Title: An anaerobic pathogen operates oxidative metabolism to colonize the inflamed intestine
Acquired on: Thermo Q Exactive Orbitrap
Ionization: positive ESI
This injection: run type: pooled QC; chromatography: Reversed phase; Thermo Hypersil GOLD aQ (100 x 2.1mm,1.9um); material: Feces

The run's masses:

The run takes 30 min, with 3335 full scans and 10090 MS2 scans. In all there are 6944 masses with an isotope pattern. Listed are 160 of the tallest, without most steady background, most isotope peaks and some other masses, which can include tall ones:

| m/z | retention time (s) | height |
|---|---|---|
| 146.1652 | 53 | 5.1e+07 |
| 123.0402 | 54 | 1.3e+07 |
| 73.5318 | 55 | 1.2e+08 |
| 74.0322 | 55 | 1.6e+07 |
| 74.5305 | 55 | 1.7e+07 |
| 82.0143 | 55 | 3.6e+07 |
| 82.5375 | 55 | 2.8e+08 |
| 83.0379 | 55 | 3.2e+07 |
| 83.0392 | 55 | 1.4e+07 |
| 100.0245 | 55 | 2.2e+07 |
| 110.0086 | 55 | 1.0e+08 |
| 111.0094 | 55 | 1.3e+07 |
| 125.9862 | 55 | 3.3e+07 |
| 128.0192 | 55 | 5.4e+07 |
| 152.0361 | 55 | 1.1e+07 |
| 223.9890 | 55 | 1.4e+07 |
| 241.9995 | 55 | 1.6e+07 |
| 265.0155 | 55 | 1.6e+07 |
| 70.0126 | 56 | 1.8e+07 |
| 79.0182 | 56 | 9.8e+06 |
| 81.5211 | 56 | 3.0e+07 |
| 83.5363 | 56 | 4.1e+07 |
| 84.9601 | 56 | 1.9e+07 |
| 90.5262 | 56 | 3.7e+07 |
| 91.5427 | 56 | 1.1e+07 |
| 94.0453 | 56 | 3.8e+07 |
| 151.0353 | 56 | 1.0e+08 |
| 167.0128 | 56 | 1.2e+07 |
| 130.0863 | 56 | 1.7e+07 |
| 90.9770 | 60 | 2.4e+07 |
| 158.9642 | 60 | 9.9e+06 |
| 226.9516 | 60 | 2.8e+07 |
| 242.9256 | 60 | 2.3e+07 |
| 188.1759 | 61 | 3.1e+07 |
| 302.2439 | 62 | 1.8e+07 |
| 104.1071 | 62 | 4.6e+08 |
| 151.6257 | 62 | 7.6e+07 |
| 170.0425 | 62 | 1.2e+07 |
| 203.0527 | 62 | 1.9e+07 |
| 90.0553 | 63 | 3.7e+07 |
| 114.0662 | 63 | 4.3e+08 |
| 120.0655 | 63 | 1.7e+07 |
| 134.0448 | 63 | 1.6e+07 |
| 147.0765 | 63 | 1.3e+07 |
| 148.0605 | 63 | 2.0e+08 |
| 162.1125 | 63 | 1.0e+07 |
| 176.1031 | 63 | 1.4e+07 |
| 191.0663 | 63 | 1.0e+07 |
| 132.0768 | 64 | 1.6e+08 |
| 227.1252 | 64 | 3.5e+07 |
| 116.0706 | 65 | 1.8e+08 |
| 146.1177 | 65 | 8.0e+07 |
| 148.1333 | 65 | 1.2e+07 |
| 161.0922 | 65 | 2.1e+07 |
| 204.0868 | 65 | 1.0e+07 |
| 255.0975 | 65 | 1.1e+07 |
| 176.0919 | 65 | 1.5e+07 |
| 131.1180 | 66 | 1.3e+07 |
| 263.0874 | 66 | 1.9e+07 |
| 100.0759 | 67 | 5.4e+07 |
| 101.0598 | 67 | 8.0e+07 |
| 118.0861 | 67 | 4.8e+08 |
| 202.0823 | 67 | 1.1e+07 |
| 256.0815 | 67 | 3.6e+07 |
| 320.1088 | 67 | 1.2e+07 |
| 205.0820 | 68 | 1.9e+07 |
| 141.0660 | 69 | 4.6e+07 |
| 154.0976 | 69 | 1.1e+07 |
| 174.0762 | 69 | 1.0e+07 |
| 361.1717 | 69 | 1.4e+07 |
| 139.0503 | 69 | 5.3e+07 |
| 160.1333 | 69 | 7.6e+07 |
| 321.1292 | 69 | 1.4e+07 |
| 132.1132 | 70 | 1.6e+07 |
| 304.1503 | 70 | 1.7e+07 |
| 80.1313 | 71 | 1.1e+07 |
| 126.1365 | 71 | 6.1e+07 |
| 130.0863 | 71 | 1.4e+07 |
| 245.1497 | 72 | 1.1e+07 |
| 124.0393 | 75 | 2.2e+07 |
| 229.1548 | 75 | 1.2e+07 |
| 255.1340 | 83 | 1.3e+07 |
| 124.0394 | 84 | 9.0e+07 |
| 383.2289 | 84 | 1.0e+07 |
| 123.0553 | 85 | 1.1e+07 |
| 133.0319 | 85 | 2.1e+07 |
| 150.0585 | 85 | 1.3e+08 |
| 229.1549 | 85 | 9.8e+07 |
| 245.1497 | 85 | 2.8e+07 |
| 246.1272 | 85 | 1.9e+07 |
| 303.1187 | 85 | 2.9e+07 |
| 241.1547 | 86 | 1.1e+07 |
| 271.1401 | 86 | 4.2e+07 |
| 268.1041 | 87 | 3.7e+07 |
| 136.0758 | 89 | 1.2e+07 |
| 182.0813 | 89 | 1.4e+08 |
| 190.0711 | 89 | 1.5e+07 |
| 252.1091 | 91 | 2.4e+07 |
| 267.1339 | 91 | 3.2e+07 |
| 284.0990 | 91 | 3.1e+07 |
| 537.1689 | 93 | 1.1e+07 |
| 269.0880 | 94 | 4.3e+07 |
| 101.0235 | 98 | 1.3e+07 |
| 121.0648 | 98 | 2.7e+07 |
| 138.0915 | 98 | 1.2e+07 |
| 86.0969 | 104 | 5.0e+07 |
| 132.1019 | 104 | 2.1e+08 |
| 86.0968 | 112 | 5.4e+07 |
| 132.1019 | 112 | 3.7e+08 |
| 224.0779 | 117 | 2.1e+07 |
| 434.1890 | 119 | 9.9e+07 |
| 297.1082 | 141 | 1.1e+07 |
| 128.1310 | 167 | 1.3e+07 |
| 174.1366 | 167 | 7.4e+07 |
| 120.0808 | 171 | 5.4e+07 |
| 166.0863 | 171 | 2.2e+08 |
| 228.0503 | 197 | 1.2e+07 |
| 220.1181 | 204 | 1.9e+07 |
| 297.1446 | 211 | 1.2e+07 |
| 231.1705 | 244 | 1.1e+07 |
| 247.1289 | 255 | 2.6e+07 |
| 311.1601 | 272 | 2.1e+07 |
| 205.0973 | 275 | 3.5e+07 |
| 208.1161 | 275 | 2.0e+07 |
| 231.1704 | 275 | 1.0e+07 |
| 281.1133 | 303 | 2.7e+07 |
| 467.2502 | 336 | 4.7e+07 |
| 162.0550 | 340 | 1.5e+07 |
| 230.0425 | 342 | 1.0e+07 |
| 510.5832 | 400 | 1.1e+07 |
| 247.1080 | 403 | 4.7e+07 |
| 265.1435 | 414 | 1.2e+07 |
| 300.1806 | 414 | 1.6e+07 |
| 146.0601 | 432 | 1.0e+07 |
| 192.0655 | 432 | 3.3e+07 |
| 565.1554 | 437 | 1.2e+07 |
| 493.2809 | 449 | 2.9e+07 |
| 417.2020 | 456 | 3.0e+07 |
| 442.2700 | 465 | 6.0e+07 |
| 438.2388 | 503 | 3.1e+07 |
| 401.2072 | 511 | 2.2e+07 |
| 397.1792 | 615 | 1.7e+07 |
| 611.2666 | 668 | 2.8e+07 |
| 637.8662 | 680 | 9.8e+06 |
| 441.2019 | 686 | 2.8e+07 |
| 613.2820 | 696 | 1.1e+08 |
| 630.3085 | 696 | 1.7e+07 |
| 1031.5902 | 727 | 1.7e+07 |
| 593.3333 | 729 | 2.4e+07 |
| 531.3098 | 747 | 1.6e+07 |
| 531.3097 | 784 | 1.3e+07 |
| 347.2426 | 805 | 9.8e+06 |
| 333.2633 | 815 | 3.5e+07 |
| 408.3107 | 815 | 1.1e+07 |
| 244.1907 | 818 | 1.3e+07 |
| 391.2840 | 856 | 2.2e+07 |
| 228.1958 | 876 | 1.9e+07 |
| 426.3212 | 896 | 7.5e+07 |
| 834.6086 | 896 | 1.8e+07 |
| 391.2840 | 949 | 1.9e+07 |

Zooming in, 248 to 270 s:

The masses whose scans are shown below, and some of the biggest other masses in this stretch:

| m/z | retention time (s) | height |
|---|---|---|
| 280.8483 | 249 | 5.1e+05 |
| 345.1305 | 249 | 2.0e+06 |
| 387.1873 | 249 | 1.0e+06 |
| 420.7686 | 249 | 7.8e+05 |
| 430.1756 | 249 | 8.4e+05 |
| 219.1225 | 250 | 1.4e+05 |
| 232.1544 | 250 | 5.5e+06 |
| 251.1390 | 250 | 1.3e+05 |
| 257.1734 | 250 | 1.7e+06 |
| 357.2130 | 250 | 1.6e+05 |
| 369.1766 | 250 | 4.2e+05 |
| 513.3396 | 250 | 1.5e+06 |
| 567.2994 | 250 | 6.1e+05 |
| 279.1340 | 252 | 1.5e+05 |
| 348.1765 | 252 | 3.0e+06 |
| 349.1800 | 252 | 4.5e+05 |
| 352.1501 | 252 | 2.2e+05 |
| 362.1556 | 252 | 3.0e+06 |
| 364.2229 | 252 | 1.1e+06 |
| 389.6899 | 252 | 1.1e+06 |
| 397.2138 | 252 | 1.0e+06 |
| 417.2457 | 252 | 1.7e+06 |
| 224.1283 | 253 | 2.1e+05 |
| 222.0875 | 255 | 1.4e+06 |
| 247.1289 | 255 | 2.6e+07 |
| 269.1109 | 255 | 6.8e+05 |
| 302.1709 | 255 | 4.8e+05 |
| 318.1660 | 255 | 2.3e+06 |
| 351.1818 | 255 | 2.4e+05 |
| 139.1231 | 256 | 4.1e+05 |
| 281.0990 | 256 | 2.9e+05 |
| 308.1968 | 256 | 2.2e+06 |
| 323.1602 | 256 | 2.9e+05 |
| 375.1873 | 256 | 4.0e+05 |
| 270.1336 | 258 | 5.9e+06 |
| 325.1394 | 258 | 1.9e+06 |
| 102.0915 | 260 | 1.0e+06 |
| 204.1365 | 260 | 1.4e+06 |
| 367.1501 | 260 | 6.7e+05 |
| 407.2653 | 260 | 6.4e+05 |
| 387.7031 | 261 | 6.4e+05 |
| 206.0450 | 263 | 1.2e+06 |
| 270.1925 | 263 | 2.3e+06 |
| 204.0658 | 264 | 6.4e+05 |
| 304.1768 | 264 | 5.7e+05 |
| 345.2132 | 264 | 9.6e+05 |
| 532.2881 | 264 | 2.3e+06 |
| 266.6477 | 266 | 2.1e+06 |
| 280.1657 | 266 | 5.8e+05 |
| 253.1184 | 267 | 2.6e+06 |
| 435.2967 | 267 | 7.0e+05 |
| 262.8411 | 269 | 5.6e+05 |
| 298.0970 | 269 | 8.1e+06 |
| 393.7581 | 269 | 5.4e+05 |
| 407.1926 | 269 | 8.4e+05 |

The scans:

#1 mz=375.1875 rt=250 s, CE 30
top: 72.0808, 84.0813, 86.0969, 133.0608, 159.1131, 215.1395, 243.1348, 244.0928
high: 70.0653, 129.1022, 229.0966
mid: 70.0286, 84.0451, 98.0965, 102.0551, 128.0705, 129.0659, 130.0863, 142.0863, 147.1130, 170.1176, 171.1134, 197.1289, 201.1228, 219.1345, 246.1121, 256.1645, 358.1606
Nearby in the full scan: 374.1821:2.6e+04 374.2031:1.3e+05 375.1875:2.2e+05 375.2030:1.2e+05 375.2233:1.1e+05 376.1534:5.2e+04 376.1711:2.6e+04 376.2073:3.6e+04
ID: Likely formula C15H26N4O7 ([M+H]+, ion C15H27N4O7+). Confidence 0.99.
Fragment ions: m/z 358.1606 C15H24N3O7+ | m/z 246.1121 C14H16NO3+ | m/z 244.0928 C9H14N3O5+ | m/z 243.1348 C11H19N2O4+ | m/z 229.0966 C13H13N2O2+ | m/z 219.1345 C9H19N2O4+ | m/z 215.1395 C10H19N2O3+ | m/z 201.1228 C9H17N2O3+ | m/z 197.1289 C10H17N2O2+ | m/z 171.1134 C8H15N2O2+ | m/z 170.1176 C9H16NO2+ | m/z 159.1131 C7H15N2O2+ | m/z 147.1130 C6H15N2O2+ | m/z 142.0863 C7H12NO2+ | m/z 133.0608 C4H9N2O3+ | m/z 130.0863 C6H12NO2+ | m/z 129.1022 C6H13N2O+ | m/z 129.0659 C5H9N2O2+ | m/z 128.0705 C6H10NO2+ | m/z 102.0551 C4H8NO2+ | m/z 98.0965 C6H12N+ | m/z 86.0969 C5H12N+ | m/z 84.0813 C5H10N+ | m/z 84.0451 C4H6NO+ | m/z 72.0808 C4H10N+ | m/z 70.0653 C4H8N+ | m/z 70.0286 C3H4NO+

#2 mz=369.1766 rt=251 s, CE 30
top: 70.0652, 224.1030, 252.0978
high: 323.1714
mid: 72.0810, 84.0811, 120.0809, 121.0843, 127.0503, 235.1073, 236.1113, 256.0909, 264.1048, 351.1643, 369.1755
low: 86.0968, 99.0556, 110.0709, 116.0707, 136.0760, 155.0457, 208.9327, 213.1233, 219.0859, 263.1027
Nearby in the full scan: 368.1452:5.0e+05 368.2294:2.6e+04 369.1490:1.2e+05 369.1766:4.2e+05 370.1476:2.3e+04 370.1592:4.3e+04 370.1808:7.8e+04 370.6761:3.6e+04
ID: Likely formula C16H24N4O6 ([M+H]+, ion C16H25N4O6+). Confidence 0.86.
Fragment ions: m/z 369.1755 precursor | m/z 323.1714 C15H23N4O4+ | m/z 252.0978 C11H14N3O4+ | m/z 235.1073 C12H15N2O3+ | m/z 224.1030 C10H14N3O3+ | m/z 127.0503 C5H7N2O2+ | m/z 120.0809 C8H10N+ | m/z 116.0707 C5H10NO2+ | m/z 84.0811 C5H10N+ | m/z 72.0810 C4H10N+ | m/z 70.0652 C4H8N+

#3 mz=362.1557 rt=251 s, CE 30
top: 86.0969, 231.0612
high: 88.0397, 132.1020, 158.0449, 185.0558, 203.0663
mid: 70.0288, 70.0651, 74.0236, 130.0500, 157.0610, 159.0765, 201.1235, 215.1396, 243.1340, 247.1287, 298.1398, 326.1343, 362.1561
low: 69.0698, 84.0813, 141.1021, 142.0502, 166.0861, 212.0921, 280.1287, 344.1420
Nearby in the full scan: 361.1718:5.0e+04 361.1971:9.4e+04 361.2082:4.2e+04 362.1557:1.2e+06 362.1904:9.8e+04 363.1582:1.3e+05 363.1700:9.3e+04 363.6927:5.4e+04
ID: Likely formula C14H23N3O8 ([M+H]+, ion C14H24N3O8+). Confidence 0.98.
Fragment ions: m/z 362.1561 precursor | m/z 326.1343 C14H20N3O6+ | m/z 298.1398 C13H20N3O5+ | m/z 280.1287 C13H18N3O4+ | m/z 247.1287 C10H19N2O5+ | m/z 243.1340 C11H19N2O4+ | m/z 231.0612 C8H11N2O6+ | m/z 215.1396 C10H19N2O3+ | m/z 212.0921 C10H14NO4+ | m/z 203.0663 C7H11N2O5+ | m/z 201.1235 C9H17N2O3+ | m/z 185.0558 C7H9N2O4+ | m/z 166.0861 C9H12NO2+ | m/z 159.0765 C6H11N2O3+ | m/z 158.0449 C6H8NO4+ | m/z 157.0610 C6H9N2O3+ | m/z 142.0502 C6H8NO3+ | m/z 141.1021 C7H13N2O+ | m/z 132.1020 C6H14NO2+ | m/z 130.0500 C5H8NO3+ | m/z 88.0397 C3H6NO2+ | m/z 86.0969 C5H12N+ | m/z 74.0236 C2H4NO2+ | m/z 70.0651 C4H8N+ | m/z 70.0288 C3H4NO+
Structure candidates for C14H23N3O8 [M+H]+, most likely first: 0.12 Asp-Asp-Ile, CCC(C)C(NC(=O)C(CC(=O)O)NC(=O)C(N)CC(=O)O)C(=O)O | 0.11 Asp-Asp-Leu, CC(C)CC(NC(=O)C(CC(=O)O)NC(=O)C(N)CC(=O)O)C(=O)O | 0.77 not listed

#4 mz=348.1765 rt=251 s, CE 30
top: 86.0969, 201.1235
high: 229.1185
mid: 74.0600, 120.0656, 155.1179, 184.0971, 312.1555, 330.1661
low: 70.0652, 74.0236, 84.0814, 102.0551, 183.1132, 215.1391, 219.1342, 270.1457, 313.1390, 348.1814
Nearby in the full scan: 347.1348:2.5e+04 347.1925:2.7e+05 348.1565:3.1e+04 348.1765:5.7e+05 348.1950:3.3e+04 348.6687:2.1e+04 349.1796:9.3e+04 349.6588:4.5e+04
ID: Likely formula C14H25N3O7 ([M+H]+, ion C14H26N3O7+). Confidence 0.99.
Fragment ions: m/z 330.1661 C14H24N3O6+ | m/z 313.1390 C14H21N2O6+ | m/z 312.1555 C14H22N3O5+ | m/z 229.1185 C10H17N2O4+ | m/z 201.1235 C9H17N2O3+ | m/z 184.0971 C9H14NO3+ | m/z 155.1179 C8H15N2O+ | m/z 120.0656 C4H10NO3+ | m/z 86.0969 C5H12N+ | m/z 74.0600 C3H8NO+
Structure candidates for C14H25N3O7 [M+H]+, most likely first: 0.20 Asp-Leu-Thr, CC(C)CC(NC(=O)C(N)CC(=O)O)C(=O)NC(C(=O)O)C(C)O | 0.13 Asp-Ile-Thr, CCC(C)C(NC(=O)C(N)CC(=O)O)C(=O)NC(C(=O)O)C(C)O | 0.67 not listed

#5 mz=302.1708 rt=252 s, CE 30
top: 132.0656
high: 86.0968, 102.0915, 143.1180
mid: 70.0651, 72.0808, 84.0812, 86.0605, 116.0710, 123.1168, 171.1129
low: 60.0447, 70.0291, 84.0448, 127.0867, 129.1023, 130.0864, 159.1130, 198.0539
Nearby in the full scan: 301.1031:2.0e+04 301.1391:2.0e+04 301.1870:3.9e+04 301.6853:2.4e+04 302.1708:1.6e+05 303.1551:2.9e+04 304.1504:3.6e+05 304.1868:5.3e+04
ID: Likely formula C13H23N3O5 ([M+H]+, ion C13H24N3O5+). Confidence 0.95.
Fragment ions: m/z 171.1129 C8H15N2O2+ | m/z 143.1180 C7H15N2O+ | m/z 132.0656 C5H10NO3+ | m/z 129.1023 C6H13N2O+ | m/z 123.1168 C9H15+ | m/z 116.0710 C5H10NO2+ | m/z 102.0915 C5H12NO+ | m/z 86.0968 C5H12N+ | m/z 86.0605 C4H8NO+ | m/z 84.0812 C5H10N+ | m/z 72.0808 C4H10N+ | m/z 70.0651 C4H8N+
Structure candidates for C13H23N3O5 [M+H]+, most likely first: 0.27 CC(C)CC(NC(=O)CN)C(=O)N1CC(O)CC1C(=O)O | 0.06 CCC(C)C(NC(=O)CN)C(=O)N1CC(O)CC1C(=O)O (in silico) | 0.67 not listed

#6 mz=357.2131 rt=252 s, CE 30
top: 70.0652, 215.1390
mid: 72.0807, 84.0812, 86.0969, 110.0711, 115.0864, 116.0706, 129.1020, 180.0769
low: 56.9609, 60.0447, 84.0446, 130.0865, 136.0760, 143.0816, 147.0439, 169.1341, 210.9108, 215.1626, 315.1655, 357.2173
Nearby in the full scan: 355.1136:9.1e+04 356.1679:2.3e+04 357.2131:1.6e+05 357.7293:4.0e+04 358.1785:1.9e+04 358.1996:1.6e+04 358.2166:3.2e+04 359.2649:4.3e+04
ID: [M+H]+ of C16H28N4O5; a weak lead is CC(N)C(=O)NC(C)C(=O)N1CCCC1C(=O)NC(C(=O)O)C(C)C or something close to it. Confidence 0.65.
Fragment ions: m/z 357.2173 precursor | m/z 215.1390 C10H19N2O3+ | m/z 180.0769 C8H10N3O2+ | m/z 129.1020 C6H13N2O+ | m/z 116.0706 C5H10NO2+ | m/z 115.0864 C5H11N2O+ | m/z 110.0711 C5H8N3+ | m/z 86.0969 C5H12N+ | m/z 84.0812 C5H10N+ | m/z 72.0807 C4H10N+ | m/z 70.0652 C4H8N+

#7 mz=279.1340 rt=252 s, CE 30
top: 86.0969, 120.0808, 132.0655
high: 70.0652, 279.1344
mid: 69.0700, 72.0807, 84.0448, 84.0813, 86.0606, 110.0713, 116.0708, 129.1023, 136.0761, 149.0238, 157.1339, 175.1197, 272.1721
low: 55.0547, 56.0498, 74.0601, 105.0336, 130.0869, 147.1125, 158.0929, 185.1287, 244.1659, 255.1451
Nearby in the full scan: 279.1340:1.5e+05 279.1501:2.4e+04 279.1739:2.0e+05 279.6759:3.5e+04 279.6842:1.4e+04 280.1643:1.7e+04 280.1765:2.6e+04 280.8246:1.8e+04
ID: [M+H]+ of C14H18N2O4; a weak lead is NC(Cc1ccccc1)C(=O)N1CC(O)CC1C(=O)O or something close to it. Confidence 0.50. The spectrum may be mixed.
Fragment ions: m/z 279.1344 precursor | m/z 149.0238 C8H5O3+ | m/z 136.0761 C8H10NO+ | m/z 132.0655 C5H10NO3+ | m/z 129.1023 C6H13N2O+ | m/z 120.0808 C8H10N+ | m/z 116.0708 C5H10NO2+ | m/z 105.0336 C7H5O+ | m/z 86.0969 C5H12N+ | m/z 86.0606 C4H8NO+ | m/z 84.0813 C5H10N+ | m/z 84.0448 C4H6NO+ | m/z 74.0601 C3H8NO+ | m/z 72.0807 C4H10N+ | m/z 70.0652 C4H8N+ | m/z 69.0700 C5H9+ | m/z 56.0498 C3H6N+ | m/z 55.0547 C4H7+
Structure candidates for C14H18N2O4 [M+H]+, most likely first: 0.39 NC(Cc1ccccc1)C(=O)N1CC(O)CC1C(=O)O | 0.61 not listed

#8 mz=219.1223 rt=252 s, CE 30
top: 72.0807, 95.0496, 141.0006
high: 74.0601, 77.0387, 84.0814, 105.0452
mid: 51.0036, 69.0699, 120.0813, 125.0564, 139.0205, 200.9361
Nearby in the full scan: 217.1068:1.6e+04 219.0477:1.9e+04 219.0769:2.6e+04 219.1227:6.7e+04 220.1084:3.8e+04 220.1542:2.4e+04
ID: Small ions: 120.0813 C8H10N+, 84.0814 C5H10N+, 77.0387 C6H5+, 74.0601 C3H8NO+, 72.0807 C4H10N+, 69.0699 C5H9+. Formula: undetermined. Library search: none.

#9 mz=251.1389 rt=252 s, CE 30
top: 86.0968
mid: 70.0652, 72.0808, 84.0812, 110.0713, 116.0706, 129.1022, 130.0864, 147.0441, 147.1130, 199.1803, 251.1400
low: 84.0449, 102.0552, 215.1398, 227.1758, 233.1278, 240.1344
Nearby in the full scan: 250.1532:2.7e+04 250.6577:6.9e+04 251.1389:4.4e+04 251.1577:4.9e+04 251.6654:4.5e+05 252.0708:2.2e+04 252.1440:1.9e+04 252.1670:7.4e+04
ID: Small ions: 130.0864 C6H12NO2+, 129.1022 C6H13N2O+, 116.0706 C5H10NO2+, 86.0968 C5H12N+, 84.0812 C5H10N+, 72.0808 C4H10N+, 70.0652 C4H8N+. Formula: undetermined. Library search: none. The spectrum may be mixed.

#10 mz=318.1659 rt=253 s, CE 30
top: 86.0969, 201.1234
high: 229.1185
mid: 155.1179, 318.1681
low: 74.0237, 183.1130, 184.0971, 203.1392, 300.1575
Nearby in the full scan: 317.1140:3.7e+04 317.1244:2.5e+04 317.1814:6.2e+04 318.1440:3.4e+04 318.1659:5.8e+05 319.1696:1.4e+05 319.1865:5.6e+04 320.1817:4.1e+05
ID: Likely formula C13H23N3O6 ([M+H]+, ion C13H24N3O6+). Confidence 0.99.
Fragment ions: m/z 318.1681 precursor | m/z 229.1185 C10H17N2O4+ | m/z 201.1234 C9H17N2O3+ | m/z 184.0971 C9H14NO3+ | m/z 155.1179 C8H15N2O+ | m/z 86.0969 C5H12N+
Structure candidates for C13H23N3O6 [M+H]+, most likely first: 0.12 Asp-Ile-Ala, CCC(C)C(NC(=O)C(N)CC(=O)O)C(=O)NC(C)C(=O)O | 0.11 Asp-Leu-Ala, CC(C)CC(NC(=O)C(N)CC(=O)O)C(=O)NC(C)C(=O)O | 0.77 not listed

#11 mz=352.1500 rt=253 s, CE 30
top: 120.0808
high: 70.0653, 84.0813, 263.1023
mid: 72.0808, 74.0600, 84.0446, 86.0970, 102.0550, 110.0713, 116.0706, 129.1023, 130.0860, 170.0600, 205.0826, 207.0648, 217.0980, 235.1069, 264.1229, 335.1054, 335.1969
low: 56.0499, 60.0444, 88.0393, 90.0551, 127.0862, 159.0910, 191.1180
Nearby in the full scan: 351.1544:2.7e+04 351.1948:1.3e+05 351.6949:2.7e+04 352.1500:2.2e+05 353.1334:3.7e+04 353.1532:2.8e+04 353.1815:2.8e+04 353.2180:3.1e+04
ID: Likely Phe-Asp-Ala, CC(NC(=O)C(CC(=O)O)NC(=O)C(N)Cc1ccccc1)C(=O)O or a close isomer (C16H21N3O6, [M+H]+). Confidence 0.71.
Fragment ions: m/z 264.1229 C14H18NO4+ | m/z 263.1023 C13H15N2O4+ | m/z 217.0980 C12H13N2O2+ | m/z 207.0648 C11H11O4+ | m/z 205.0826 C7H13N2O5+ | m/z 191.1180 C11H15N2O+ | m/z 170.0600 C11H8NO+ | m/z 130.0860 C6H12NO2+ | m/z 129.1023 C6H13N2O+ | m/z 120.0808 C8H10N+ | m/z 116.0706 C5H10NO2+ | m/z 110.0713 C5H8N3+ | m/z 102.0550 C4H8NO2+ | m/z 90.0551 C3H8NO2+ | m/z 86.0970 C5H12N+ | m/z 84.0813 C5H10N+ | m/z 84.0446 C4H6NO+ | m/z 74.0600 C3H8NO+ | m/z 72.0808 C4H10N+ | m/z 70.0653 C4H8N+ | m/z 60.0444 C2H6NO+ | m/z 56.0499 C3H6N+

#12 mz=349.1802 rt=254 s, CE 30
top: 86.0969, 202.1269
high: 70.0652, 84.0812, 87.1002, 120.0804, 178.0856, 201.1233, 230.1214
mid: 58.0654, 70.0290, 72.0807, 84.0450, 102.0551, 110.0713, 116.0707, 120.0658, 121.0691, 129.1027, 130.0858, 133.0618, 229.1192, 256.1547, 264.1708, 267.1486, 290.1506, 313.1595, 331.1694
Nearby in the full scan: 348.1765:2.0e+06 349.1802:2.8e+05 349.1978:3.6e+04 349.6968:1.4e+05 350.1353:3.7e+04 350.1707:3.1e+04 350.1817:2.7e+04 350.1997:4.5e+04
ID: Likely formula C14H25N3O7 ([M+H]+, ion C14H26N3O7+). The selected precursor is its M+1 isotope peak. Confidence 0.78.

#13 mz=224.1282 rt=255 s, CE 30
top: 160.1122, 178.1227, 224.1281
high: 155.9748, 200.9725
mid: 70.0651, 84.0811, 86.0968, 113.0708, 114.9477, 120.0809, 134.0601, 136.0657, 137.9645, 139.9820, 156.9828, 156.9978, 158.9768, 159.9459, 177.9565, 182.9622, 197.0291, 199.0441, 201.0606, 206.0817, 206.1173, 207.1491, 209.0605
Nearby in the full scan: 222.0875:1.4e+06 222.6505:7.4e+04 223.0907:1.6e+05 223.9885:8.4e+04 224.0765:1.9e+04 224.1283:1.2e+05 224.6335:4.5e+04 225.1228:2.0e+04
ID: The ion is C12H18NO3+. The spectrum may be mixed.

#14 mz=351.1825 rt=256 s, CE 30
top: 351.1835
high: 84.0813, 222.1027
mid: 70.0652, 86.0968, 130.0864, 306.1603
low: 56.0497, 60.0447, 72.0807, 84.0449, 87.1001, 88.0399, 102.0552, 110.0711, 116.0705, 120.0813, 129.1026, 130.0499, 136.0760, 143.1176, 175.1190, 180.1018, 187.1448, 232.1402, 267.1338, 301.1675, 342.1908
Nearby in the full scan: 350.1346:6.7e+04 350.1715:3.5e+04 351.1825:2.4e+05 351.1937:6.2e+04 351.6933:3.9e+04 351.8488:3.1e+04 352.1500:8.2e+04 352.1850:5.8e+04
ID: Losses from the precursor: CH3NO to 306.1603. Small ions: 130.0864 C6H12NO2+, 129.1026 C6H13N2O+, 116.0705 C5H10NO2+, 86.0968 C5H12N+, 84.0813 C5H10N+, 84.0449 C4H6NO+, 72.0807 C4H10N+, 70.0652 C4H8N+. Formula: undetermined. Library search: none.

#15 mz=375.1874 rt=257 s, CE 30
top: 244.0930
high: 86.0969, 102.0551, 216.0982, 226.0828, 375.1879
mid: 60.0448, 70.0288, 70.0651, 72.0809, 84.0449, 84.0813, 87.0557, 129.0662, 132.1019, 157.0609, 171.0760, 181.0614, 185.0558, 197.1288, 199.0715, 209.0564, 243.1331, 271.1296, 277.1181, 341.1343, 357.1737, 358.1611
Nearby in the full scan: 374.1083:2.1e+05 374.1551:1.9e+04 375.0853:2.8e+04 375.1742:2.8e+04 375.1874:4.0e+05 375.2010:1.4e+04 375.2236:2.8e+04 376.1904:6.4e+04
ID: [M+H]+ of C15H26N4O7; a weak lead is Asn-Glu-Ile, CCC(C)C(NC(=O)C(CCC(=O)O)NC(=O)C(N)CC(N)=O)C(=O)O or something close to it. Confidence 0.52.
Fragment ions: m/z 375.1879 precursor | m/z 358.1611 C15H24N3O7+ | m/z 277.1181 C14H17N2O4+ | m/z 271.1296 C12H19N2O5+ | m/z 244.0930 C9H14N3O5+ | m/z 226.0828 C9H12N3O4+ | m/z 216.0982 C8H14N3O4+ | m/z 199.0715 C8H11N2O4+ | m/z 197.1288 C10H17N2O2+ | m/z 185.0558 C7H9N2O4+ | m/z 181.0614 C8H9N2O3+ | m/z 171.0760 C7H11N2O3+ | m/z 157.0609 C6H9N2O3+ | m/z 132.1019 C6H14NO2+ | m/z 129.0662 C5H9N2O2+ | m/z 102.0551 C4H8NO2+ | m/z 87.0557 C3H7N2O+ | m/z 86.0969 C5H12N+ | m/z 84.0813 C5H10N+ | m/z 84.0449 C4H6NO+ | m/z 72.0809 C4H10N+ | m/z 70.0651 C4H8N+ | m/z 70.0288 C3H4NO+ | m/z 60.0448 C2H6NO+
Structure candidates for C15H26N4O7 [M+H]+, most likely first: 0.34 Asn-Glu-Ile, CCC(C)C(NC(=O)C(CCC(=O)O)NC(=O)C(N)CC(N)=O)C(=O)O | 0.03 Asn-Glu-Leu, CC(C)CC(NC(=O)C(CCC(=O)O)NC(=O)C(N)CC(N)=O)C(=O)O | 0.63 not listed

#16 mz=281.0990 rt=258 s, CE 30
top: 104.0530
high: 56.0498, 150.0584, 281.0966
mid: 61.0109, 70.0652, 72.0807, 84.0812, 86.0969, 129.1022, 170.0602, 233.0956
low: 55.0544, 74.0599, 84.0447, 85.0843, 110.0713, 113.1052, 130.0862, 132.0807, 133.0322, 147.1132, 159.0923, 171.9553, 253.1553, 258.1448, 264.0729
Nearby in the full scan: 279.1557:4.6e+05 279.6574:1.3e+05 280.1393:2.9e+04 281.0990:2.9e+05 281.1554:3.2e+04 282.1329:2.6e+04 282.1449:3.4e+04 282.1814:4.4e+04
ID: Likely H-met-met-oh, CSCCC(N)C(=O)NC(CCSC)C(=O)O or a close isomer (C10H20N2O3S2, [M+H]+). Confidence 0.73.
Fragment ions: m/z 281.0966 precursor | m/z 264.0729 C10H18NO3S2+ | m/z 233.0956 C9H17N2O3S+ | m/z 159.0923 C10H11N2+ | m/z 150.0584 C5H12NO2S+ | m/z 147.1132 C6H15N2O2+ | m/z 129.1022 C6H13N2O+ | m/z 104.0530 C4H10NS+ | m/z 86.0969 C5H12N+ | m/z 84.0812 C5H10N+ | m/z 74.0599 C3H8NO+ | m/z 72.0807 C4H10N+ | m/z 70.0652 C4H8N+ | m/z 61.0109 C2H5S+ | m/z 56.0498 C3H6N+

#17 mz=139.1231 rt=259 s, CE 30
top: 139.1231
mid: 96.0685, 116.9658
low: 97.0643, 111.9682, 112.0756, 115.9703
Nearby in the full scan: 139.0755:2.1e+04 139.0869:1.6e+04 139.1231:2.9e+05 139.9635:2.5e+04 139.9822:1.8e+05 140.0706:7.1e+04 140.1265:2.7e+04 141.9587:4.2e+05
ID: The ion is C8H15N2+.

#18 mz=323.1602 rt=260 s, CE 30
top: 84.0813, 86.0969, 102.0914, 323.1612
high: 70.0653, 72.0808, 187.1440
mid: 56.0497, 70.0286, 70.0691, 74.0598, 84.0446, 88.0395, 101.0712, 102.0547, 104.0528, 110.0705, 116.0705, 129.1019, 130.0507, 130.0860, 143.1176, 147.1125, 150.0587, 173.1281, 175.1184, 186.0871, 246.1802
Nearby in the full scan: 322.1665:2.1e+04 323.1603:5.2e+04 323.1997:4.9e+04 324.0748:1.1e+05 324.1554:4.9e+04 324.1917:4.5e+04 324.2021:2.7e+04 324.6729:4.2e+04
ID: Ion formula probably C16H23N2O5+. Confidence 0.90. The spectrum may be mixed.
Fragment ions: m/z 323.1612 precursor | m/z 187.1440 C9H19N2O2+ | m/z 173.1281 C8H17N2O2+ | m/z 147.1125 C6H15N2O2+ | m/z 143.1176 C7H15N2O+ | m/z 130.0860 C6H12NO2+ | m/z 130.0507 C5H8NO3+ | m/z 129.1019 C6H13N2O+ | m/z 116.0705 C5H10NO2+ | m/z 102.0914 C5H12NO+ | m/z 102.0547 C4H8NO2+ | m/z 101.0712 C4H9N2O+ | m/z 88.0395 C3H6NO2+ | m/z 86.0969 C5H12N+ | m/z 84.0813 C5H10N+ | m/z 84.0446 C4H6NO+ | m/z 74.0598 C3H8NO+ | m/z 72.0808 C4H10N+ | m/z 70.0653 C4H8N+ | m/z 70.0286 C3H4NO+ | m/z 56.0497 C3H6N+

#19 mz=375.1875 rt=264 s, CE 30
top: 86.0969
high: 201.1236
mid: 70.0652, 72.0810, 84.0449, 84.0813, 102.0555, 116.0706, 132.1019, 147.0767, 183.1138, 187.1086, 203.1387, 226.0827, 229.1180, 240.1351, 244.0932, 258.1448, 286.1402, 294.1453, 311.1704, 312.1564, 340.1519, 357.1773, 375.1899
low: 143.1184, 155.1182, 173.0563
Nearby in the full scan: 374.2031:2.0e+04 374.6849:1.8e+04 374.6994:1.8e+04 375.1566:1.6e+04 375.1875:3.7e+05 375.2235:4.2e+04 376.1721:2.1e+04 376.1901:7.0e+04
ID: Likely formula C15H26N4O7 ([M+H]+, ion C15H27N4O7+). Confidence 0.93.
Fragment ions: m/z 375.1899 precursor | m/z 357.1773 C15H25N4O6+ | m/z 312.1564 C14H22N3O5+ | m/z 294.1453 C14H20N3O4+ | m/z 286.1402 C12H20N3O5+ | m/z 258.1448 C11H20N3O4+ | m/z 244.0932 C9H14N3O5+ | m/z 240.1351 C11H18N3O3+ | m/z 229.1180 C10H17N2O4+ | m/z 226.0827 C9H12N3O4+ | m/z 203.1387 C9H19N2O3+ | m/z 201.1236 C9H17N2O3+ | m/z 187.1086 C8H15N2O3+ | m/z 183.1138 C9H15N2O2+ | m/z 173.0563 C6H9N2O4+ | m/z 155.1182 C8H15N2O+ | m/z 147.0767 C5H11N2O3+ | m/z 143.1184 C7H15N2O+ | m/z 132.1019 C6H14NO2+ | m/z 116.0706 C5H10NO2+ | m/z 102.0555 C4H8NO2+ | m/z 86.0969 C5H12N+ | m/z 84.0813 C5H10N+ | m/z 84.0449 C4H6NO+ | m/z 72.0810 C4H10N+ | m/z 70.0652 C4H8N+

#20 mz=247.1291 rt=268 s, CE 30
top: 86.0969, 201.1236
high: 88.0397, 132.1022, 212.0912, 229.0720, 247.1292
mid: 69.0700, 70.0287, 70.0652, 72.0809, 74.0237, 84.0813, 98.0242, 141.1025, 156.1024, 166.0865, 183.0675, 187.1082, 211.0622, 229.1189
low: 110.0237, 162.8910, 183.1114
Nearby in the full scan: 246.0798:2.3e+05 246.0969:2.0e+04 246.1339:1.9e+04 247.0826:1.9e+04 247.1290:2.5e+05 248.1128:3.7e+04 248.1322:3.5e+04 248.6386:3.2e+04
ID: The ion is C10H19N2O5+. Confidence 1.00.
Fragment ions: m/z 247.1292 precursor | m/z 229.1189 C10H17N2O4+ | m/z 212.0912 C10H14NO4+ | m/z 201.1236 C9H17N2O3+ | m/z 187.1082 C8H15N2O3+ | m/z 166.0865 C9H12NO2+ | m/z 156.1024 C8H14NO2+ | m/z 141.1025 C7H13N2O+ | m/z 132.1022 C6H14NO2+ | m/z 110.0237 C5H4NO2+ | m/z 98.0242 C4H4NO2+ | m/z 88.0397 C3H6NO2+ | m/z 86.0969 C5H12N+ | m/z 84.0813 C5H10N+ | m/z 74.0237 C2H4NO2+ | m/z 72.0809 C4H10N+ | m/z 70.0652 C4H8N+ | m/z 70.0287 C3H4NO+ | m/z 69.0700 C5H9+

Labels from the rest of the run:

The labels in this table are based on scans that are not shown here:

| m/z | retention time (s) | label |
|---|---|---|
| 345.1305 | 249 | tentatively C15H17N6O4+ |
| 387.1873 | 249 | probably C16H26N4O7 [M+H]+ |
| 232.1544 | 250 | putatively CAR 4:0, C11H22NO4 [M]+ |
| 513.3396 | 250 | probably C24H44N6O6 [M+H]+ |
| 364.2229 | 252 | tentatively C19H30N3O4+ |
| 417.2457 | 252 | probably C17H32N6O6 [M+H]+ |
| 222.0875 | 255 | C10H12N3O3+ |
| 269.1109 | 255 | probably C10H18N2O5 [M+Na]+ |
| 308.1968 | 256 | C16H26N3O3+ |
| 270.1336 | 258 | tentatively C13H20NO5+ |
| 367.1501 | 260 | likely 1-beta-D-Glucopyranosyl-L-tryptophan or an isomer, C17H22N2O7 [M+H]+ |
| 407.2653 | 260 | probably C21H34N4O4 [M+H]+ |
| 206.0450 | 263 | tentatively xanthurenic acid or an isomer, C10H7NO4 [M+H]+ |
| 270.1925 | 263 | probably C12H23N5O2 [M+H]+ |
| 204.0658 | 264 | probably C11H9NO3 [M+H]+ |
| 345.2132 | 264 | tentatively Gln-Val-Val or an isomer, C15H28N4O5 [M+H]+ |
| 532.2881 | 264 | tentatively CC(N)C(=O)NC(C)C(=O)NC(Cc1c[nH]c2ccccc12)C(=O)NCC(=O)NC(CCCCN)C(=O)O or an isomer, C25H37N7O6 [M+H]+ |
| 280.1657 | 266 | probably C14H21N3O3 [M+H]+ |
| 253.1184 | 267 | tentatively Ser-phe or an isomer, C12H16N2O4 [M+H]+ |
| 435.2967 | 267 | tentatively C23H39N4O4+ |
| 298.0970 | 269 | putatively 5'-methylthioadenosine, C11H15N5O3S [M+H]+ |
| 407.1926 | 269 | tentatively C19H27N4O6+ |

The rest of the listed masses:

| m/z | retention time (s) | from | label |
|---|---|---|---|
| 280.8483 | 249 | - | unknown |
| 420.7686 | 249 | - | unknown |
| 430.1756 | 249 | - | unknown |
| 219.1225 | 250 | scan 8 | unknown |
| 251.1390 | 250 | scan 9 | unknown |
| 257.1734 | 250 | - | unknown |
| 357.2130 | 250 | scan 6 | tentatively CC(N)C(=O)NC(C)C(=O)N1CCCC1C(=O)NC(C(=O)O)C(C)C or an isomer, C16H28N4O5 [M+H]+ |
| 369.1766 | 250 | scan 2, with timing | probably [M+NH4]+ of the molecule that gives 352.1501 (likely Phe-Asp-Ala or an isomer) |
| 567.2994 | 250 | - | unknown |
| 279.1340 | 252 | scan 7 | tentatively NC(Cc1ccccc1)C(=O)N1CC(O)CC1C(=O)O or an isomer, C14H18N2O4 [M+H]+ (the spectrum may be mixed) |
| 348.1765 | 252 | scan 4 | probably C14H25N3O7 [M+H]+ |
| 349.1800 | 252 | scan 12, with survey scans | probably an isotope peak of 348.1765 |
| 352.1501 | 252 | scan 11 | likely Phe-Asp-Ala or an isomer, C16H21N3O6 [M+H]+ |
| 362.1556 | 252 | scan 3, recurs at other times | probably C14H23N3O8 [M+H]+ (perhaps background, or a peak's tail) |
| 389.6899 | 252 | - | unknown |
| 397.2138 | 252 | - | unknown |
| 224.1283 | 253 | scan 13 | probably C12H18NO3+ (the spectrum may be mixed) |
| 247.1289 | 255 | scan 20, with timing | probably [M+H]+ of the molecule that gives 269.1109 (C10H18N2O5) |
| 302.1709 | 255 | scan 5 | probably C13H23N3O5 [M+H]+ |
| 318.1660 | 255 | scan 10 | probably C13H23N3O6 [M+H]+ |
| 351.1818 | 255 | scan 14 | unknown |
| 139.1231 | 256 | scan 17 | probably C8H15N2+ |
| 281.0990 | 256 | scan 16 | likely H-met-met-oh or an isomer, C10H20N2O3S2 [M+H]+ |
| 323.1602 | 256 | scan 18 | tentatively C16H23N2O5+ (the spectrum may be mixed) |
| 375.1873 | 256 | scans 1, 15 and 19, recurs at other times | tentatively Asn-Glu-Ile or an isomer, C15H26N4O7 [M+H]+ (perhaps background, or a peak's tail) |
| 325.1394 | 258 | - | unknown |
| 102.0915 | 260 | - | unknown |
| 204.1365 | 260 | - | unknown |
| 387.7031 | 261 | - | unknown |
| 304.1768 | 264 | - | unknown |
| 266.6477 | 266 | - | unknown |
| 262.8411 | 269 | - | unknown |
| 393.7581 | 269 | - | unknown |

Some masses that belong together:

- At 252 s, 2 masses probably come from one molecule, likely Phe-Asp-Ala or an isomer (C16H21N3O6): 352.1501 [M+H]+ and 369.1766 [M+NH4]+.
- At 255 s, 2 masses probably come from one molecule, C10H18N2O5: 269.1109 [M+Na]+ and 247.1289 [M+H]+.